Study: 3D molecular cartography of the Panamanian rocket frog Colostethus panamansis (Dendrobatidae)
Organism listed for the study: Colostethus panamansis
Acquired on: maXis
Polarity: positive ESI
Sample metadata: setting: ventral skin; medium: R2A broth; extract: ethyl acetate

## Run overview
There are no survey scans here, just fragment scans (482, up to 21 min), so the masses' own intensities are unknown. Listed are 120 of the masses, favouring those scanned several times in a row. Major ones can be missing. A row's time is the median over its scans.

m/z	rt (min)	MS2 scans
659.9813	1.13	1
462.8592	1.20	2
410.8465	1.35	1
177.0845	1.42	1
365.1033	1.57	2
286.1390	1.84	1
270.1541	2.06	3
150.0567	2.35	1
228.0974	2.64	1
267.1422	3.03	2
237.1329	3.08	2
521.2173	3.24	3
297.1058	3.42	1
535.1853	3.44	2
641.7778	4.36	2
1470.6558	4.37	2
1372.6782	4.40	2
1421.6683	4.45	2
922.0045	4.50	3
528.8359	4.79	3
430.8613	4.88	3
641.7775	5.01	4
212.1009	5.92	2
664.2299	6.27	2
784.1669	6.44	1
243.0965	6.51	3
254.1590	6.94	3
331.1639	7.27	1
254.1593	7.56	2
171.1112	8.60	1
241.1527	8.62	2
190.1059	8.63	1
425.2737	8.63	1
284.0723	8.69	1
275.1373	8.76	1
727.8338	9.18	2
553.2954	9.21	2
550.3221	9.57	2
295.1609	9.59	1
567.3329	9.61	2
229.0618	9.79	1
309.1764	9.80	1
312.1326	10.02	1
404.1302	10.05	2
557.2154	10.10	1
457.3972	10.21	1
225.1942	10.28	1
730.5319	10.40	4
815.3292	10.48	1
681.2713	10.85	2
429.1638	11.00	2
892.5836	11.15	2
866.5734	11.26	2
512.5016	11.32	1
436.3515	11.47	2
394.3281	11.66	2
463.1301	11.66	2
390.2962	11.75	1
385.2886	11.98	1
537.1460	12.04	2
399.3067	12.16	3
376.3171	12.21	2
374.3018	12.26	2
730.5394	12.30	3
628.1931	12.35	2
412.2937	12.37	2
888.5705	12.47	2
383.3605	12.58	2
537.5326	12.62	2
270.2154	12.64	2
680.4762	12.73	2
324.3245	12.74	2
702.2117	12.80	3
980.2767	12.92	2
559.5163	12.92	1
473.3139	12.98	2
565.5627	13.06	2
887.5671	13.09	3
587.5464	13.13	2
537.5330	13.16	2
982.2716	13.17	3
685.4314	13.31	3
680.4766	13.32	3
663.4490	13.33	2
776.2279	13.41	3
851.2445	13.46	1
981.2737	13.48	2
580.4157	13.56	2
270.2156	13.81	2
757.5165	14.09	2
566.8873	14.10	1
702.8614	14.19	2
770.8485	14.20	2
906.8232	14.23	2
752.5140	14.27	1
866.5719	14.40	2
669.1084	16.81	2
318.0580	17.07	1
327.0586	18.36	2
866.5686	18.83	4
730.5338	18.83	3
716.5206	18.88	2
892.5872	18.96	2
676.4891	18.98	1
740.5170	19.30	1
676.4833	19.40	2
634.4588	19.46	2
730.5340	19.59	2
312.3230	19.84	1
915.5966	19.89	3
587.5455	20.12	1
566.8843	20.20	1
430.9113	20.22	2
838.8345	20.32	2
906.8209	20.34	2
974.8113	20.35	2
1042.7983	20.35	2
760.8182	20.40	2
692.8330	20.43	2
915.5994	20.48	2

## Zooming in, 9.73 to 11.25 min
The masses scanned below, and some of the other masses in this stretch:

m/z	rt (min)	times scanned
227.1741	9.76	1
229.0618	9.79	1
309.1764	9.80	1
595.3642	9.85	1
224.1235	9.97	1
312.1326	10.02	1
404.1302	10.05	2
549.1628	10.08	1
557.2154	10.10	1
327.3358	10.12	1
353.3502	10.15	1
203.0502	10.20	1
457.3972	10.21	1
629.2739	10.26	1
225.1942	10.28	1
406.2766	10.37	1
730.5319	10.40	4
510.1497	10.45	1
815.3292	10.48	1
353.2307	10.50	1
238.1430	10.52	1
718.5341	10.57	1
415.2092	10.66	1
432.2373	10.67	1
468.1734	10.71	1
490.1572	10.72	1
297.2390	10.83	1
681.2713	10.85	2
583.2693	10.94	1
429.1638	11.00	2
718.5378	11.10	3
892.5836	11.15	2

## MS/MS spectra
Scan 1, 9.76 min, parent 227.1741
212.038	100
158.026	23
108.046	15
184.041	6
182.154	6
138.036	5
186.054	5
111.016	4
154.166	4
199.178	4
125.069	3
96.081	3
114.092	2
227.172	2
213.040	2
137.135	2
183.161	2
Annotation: Best ion formula, uncertain: C12H23N2O2+. A better scan would help confirm this. Much of the strong signal is not assigned to this ion.

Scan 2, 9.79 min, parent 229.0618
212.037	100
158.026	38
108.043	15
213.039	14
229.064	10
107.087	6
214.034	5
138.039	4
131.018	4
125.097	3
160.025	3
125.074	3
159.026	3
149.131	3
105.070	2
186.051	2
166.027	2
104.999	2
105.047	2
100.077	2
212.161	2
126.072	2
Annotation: C9H13N2O3S+; most likely C9H12N2O3S as [M+H]+. No structure assigned. Estimated probability 0.89.
Peak assignments: 107.087 C8H11+; 108.043 C6H6NO+; 138.039 C7H8NS+ (loss of C2H5NO3); 158.026 C6H8NO2S+ (loss of C3H5NO); 212.037 C9H10NO3S+ (loss of NH3); 229.064 C9H13N2O3S+ precursor

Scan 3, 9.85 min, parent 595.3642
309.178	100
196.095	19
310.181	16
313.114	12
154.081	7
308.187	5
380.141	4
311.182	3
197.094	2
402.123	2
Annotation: Best ion formula, uncertain: C28H52N4NaO8+. Estimated probability 0.61.
Peak assignments: 154.081 C3H12N3O4+

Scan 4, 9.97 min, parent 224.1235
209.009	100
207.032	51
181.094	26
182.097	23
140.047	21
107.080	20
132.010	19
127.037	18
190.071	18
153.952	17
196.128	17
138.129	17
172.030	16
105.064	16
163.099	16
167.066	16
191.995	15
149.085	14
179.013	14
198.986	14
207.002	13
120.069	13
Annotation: Neutral losses: CO to 196.128. Small ions: 138.129 C9H16N+, 107.080 C3H11N2O2+.

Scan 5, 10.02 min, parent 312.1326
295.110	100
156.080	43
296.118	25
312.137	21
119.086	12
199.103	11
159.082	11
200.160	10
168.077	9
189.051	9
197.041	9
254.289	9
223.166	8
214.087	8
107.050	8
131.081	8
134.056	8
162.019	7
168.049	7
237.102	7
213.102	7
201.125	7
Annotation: Best ion formula, uncertain: C17H18N3O3+. A better scan would help confirm this. Estimated probability 0.78.
Peak assignments: 107.050 C7H7O+; 119.086 C9H11+; 131.081 C5H11N2O2+; 134.056 C3H8N3O3+; 156.080 C11H10N+; 159.082 C11H11O+; 168.077 C7H10N3O2+; 213.102 C13H13N2O+ (loss of C4H5NO2); 214.087 C13H12NO2+ (loss of C4H6N2O); 237.102 C15H13N2O+ (loss of C2H5NO2); 295.110 C17H15N2O3+ (loss of NH3); 312.137 C17H18N3O3+ precursor

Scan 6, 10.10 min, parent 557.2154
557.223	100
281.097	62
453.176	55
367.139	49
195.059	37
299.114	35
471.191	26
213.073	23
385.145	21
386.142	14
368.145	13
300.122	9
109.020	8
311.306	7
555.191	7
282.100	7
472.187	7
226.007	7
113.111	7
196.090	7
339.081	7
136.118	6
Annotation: Best ion formula, uncertain: C24H38NaO13+. A better scan would help confirm this. Estimated probability 0.68.
Peak assignments: 213.073 C8H14NaO5+; 299.114 C14H19O7+; 471.191 C22H31O11+; 557.223 C24H38NaO13+ precursor
Structure candidates for C24H38O13 [M+Na]+, most likely first: 0.49 CC(O)CC(=O)OC(C)CC(=O)OC(C)CC(=O)OC(C)CC(=O)OC(C)CC(=O)OC(C)CC(=O)O; 0.51 other

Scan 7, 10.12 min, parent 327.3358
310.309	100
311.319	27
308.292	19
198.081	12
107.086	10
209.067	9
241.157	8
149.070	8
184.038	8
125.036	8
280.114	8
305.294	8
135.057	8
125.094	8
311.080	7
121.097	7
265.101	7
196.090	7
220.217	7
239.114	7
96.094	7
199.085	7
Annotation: Best ion formula, uncertain: C20H43N2O+. Estimated probability 0.59.
Peak assignments: 107.086 C8H11+; 310.309 C20H40NO+ (loss of NH3)
Structure candidates for C20H42N2O [M+H]+, most likely first: 0.14 N-(2-aminoethyl)octadecanamide, CCCCCCCCCCCCCCCCCC(=O)NCCN; 0.86 other

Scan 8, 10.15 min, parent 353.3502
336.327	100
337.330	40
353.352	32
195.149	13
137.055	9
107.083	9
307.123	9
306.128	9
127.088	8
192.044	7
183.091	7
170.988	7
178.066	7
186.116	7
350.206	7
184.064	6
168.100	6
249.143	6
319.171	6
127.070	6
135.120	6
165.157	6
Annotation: Probably FA 18:1 amide of putrescine, C22H44N2O, as [M+H]+. Estimated probability 0.75.
Peak assignments: 127.088 C6H11N2O+; 336.327 C22H42NO+ (loss of NH3); 353.352 C22H45N2O+ precursor

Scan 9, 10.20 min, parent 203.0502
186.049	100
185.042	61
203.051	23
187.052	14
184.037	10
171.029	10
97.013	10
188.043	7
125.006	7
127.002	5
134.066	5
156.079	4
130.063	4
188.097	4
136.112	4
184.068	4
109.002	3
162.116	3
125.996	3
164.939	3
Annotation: Tentatively Diphenylsulfoxide, [O-][S+](c1ccccc1)c1ccccc1 (C12H10OS, [M+H]+). A better scan would help confirm this. Estimated probability 0.53.
Peak assignments: 125.006 C6H5OS+ (loss of C6H6); 185.042 C12H9S+ (loss of H2O); 203.051 C12H11OS+ precursor
Structure candidates for C12H10OS [M+H]+, most likely first: 0.53 Diphenylsulfoxide, [O-][S+](c1ccccc1)c1ccccc1; 0.47 other

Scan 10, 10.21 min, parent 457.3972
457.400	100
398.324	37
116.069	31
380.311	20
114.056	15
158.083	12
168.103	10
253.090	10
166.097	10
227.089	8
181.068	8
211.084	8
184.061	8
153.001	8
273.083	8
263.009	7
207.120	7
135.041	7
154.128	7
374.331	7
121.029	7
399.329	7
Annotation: Neutral losses: C3H9N to 398.324. Small ions: 116.069 C5H10NO2+, 114.056 C5H8NO2+.

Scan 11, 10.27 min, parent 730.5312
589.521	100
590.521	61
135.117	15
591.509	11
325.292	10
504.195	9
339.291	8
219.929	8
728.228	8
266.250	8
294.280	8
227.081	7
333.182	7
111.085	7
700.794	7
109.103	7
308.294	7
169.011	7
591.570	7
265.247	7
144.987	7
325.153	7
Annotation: Best ion formula, uncertain: C40H77NO8P+. Estimated probability 0.67.
Peak assignments: 109.103 C8H13+; 135.117 C10H15+; 227.081 C11H16O3P+; 266.250 C17H32NO+; 294.280 C19H36NO+; 308.294 C20H38NO+; 325.292 C24H37+; 339.291 C21H39O3+; 589.521 C38H69O4+; 591.509 C34H72O5P+

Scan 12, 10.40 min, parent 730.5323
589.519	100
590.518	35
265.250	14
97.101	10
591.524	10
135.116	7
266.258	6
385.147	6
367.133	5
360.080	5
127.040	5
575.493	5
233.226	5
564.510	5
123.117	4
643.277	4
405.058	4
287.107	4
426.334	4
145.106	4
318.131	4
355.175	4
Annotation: Best ion formula, uncertain: C40H77NO8P+.
Peak assignments: 97.101 C7H13+; 123.117 C9H15+; 127.040 C6H7O3+; 135.116 C10H15+; 233.226 C17H29+; 265.250 C18H33O+; 589.519 C38H69O4+; 590.518 C37H68NO4+

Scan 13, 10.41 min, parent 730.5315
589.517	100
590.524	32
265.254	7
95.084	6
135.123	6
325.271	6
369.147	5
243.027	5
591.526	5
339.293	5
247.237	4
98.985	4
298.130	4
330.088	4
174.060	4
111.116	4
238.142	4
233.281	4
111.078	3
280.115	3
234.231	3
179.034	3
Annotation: Best ion formula, uncertain: C40H77NO8P+.
Peak assignments: 95.084 C7H11+; 98.985 H4O4P+; 265.254 C18H33O+; 325.271 C20H37O3+; 589.517 C38H69O4+; 590.524 C34H73NO4P+

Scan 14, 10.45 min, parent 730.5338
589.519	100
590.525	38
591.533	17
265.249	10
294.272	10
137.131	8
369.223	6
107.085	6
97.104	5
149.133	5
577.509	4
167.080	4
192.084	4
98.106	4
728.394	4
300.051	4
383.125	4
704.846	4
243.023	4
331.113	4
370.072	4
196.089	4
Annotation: C40H77NO8P+; most likely C40H76NO8P as [M+H]+. No structure assigned. Estimated probability 0.85. Likely class: Glycerophospholipids.
Peak assignments: 107.085 C8H11+; 137.131 C10H17+; 149.133 C11H17+; 589.519 C38H69O4+

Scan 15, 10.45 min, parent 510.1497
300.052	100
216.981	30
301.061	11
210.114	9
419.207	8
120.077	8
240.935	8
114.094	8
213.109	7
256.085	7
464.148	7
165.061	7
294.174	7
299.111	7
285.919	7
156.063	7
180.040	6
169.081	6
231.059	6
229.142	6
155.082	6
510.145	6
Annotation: Ranked ion formulas (unconfirmed): C27H29NO5PS+, score 0.10.

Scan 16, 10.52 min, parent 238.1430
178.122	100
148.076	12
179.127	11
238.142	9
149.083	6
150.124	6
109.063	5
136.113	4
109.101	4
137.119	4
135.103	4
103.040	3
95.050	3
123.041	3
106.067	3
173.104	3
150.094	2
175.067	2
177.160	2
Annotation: C13H20NO3+; most likely C13H19NO3 as [M+H]+. No structure assigned. Estimated probability 0.82.
Peak assignments: 109.101 C8H13+; 136.113 C9H14N+; 148.076 C9H10NO+ (loss of C4H10O2); 178.122 C11H16NO+ (loss of C2H4O2); 238.142 C13H20NO3+ precursor

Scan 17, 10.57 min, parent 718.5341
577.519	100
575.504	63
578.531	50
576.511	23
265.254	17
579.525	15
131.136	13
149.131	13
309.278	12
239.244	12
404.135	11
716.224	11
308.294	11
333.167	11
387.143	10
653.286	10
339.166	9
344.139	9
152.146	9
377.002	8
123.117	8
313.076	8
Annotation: C39H77NO8P+; most likely C39H76NO8P as [M+H]+. No structure assigned. Estimated probability 0.75. Likely class: Glycerophospholipids.
Peak assignments: 123.117 C9H15+; 149.131 C11H17+; 265.254 C18H33O+; 308.294 C20H38NO+; 309.278 C20H37O2+; 575.504 C37H67O4+; 576.511 C33H71NO4P+; 577.519 C37H69O4+; 578.531 C33H73NO4P+

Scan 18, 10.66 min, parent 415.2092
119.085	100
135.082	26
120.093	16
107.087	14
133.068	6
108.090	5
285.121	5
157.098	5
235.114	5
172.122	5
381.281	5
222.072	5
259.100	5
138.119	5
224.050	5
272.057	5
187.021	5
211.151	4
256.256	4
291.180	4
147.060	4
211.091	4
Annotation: Best ion formula, uncertain: C24H31O6+. Estimated probability 0.59.
Peak assignments: 119.085 C9H11+; 135.082 C9H11O+; 235.114 C17H15O+
Structure candidates for C24H30O6 [M+H]+, most likely first: 0.10 Dimethyldibenzylidene sorbitol, Cc1ccc(C2OC3COC(c4ccc(C)c(C)c4)OC3C(C(O)CO)O2)cc1C; 0.05 CCc1ccc(C2OC3COC(c4ccc(CC)cc4)OC3C(C(O)CO)O2)cc1; 0.85 other

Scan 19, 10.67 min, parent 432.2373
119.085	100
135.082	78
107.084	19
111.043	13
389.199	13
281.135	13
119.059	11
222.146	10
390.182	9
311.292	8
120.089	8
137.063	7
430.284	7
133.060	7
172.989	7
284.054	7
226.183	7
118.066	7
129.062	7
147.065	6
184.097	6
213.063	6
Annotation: Ion formula C24H34NO6+; adduct and structure open. Estimated probability 0.94.
Peak assignments: 107.084 C8H11+; 111.043 C6H7O2+; 118.066 C8H8N+; 119.085 C9H11+; 135.082 C9H11O+; 147.065 C6H11O4+; 184.097 C9H14NO3+; 226.183 C13H24NO2+; 281.135 C15H21O5+; 389.199 C22H29O6+ (loss of C2H5N)

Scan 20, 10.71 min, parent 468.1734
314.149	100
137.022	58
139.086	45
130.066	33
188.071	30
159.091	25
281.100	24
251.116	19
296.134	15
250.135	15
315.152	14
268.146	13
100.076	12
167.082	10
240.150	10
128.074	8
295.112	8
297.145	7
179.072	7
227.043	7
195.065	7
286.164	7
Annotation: Ranked ion formulas (unconfirmed): C17H31N3O10P+, score 0.09.

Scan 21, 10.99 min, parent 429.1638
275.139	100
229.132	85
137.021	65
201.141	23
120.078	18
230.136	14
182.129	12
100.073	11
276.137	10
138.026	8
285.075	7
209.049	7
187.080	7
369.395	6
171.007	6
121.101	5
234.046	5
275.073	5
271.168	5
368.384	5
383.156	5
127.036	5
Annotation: Not annotated.

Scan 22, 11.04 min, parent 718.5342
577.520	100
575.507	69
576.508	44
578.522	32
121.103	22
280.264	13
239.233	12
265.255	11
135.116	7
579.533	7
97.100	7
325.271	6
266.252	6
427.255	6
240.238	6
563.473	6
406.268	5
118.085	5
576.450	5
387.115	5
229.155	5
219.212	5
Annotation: C39H77NO8P+; most likely C39H76NO8P as [M+H]+. No structure assigned. Estimated probability 0.82.
Peak assignments: 97.100 C7H13+; 118.085 C5H12NO2+; 121.103 C9H13+; 135.116 C10H15+; 219.212 C16H27+; 265.255 C18H33O+; 280.264 C18H34NO+; 325.271 C20H37O3+; 406.268 C20H41NO5P+; 575.507 C37H67O4+; 576.508 C33H71NO4P+; 577.520 C37H69O4+

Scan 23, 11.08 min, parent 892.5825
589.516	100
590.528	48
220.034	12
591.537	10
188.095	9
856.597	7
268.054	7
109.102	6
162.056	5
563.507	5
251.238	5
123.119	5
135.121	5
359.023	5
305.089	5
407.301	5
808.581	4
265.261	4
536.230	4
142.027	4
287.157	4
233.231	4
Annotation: Best ion formula, uncertain: C46H87NO13P+. A better scan would help confirm this. Estimated probability 0.67.
Peak assignments: 109.102 C8H13+; 162.056 C9H8NO2+; 251.238 C17H31O+; 305.089 C12H17O9+; 407.301 C21H43O7+; 563.507 C36H67O4+; 590.528 C34H73NO4P+; 591.537 C38H71O4+

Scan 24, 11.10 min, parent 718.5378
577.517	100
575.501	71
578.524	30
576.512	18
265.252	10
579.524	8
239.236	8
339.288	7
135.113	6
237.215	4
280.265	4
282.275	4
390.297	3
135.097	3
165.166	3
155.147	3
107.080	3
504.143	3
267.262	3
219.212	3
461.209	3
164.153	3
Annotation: Fragments are those of a phosphatidylethanolamine. Mass fits PE 34:1, C39H76NO8P, as [M+H]+.
Peak assignments: 239.236 C16H31O+; 265.252 C18H33O+; 280.265 C18H34NO+; 339.288 C21H39O3+; 576.512 C33H71NO4P+; 577.517 C37H69O4+; 578.524 C33H73NO4P+

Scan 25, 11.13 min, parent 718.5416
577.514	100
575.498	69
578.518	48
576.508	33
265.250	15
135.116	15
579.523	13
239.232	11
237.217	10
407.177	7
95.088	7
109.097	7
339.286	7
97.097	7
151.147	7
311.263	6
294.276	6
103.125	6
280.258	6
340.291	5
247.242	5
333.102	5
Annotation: Fragments are those of a phosphatidylethanolamine. Mass fits PE 34:1, C39H76NO8P, as [M+H]+.
Peak assignments: 135.116 C10H15+; 151.147 C11H19+; 247.242 C18H31+; 265.250 C18H33O+; 339.286 C21H39O3+; 576.508 C33H71NO4P+

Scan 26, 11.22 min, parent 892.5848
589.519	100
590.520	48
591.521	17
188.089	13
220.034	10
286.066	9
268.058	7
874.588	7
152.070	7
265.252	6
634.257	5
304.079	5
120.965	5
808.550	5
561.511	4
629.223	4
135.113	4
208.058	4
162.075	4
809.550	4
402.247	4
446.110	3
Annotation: Best ion formula, uncertain: C46H87NO13P+. Estimated probability 0.69.
Peak assignments: 152.070 C8H10NO2+; 265.252 C18H33O+; 589.519 C38H69O4+; 874.588 C46H85NO12P+ (loss of H2O)

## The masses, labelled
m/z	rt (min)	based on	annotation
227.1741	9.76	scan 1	tentatively C12H23N2O2+ (the spectrum may be mixed)
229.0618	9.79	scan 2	probably C9H12N2O3S [M+H]+
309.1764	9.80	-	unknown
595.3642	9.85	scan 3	tentatively C28H52N4NaO8+
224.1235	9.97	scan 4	unknown
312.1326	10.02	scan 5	tentatively C17H18N3O3+
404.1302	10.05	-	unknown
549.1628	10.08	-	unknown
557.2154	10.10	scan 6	tentatively C24H38NaO13+
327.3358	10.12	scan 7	tentatively C20H43N2O+
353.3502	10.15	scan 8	likely FA 18:1 amide of putrescine, C22H44N2O [M+H]+
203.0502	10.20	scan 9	tentatively Diphenylsulfoxide, C12H10OS [M+H]+, usually a lab contaminant
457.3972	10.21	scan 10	unknown
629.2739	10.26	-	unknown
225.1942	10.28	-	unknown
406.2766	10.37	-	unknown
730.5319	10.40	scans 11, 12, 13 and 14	probably C40H76NO8P [M+H]+
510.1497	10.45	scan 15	unknown
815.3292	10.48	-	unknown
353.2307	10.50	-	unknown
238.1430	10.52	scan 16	probably C13H19NO3 [M+H]+
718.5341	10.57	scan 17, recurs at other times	probably C39H76NO8P [M+H]+ (perhaps background, or a peak's tail)
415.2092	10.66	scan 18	tentatively C24H31O6+
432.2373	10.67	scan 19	C24H34NO6+
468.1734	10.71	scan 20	unknown
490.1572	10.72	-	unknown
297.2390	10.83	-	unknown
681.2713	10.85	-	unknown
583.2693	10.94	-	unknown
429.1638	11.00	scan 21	unknown
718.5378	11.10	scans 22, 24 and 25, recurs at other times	PE 34:1, C39H76NO8P [M+H]+ (perhaps background, or a peak's tail)
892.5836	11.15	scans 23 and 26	tentatively C46H87NO13P+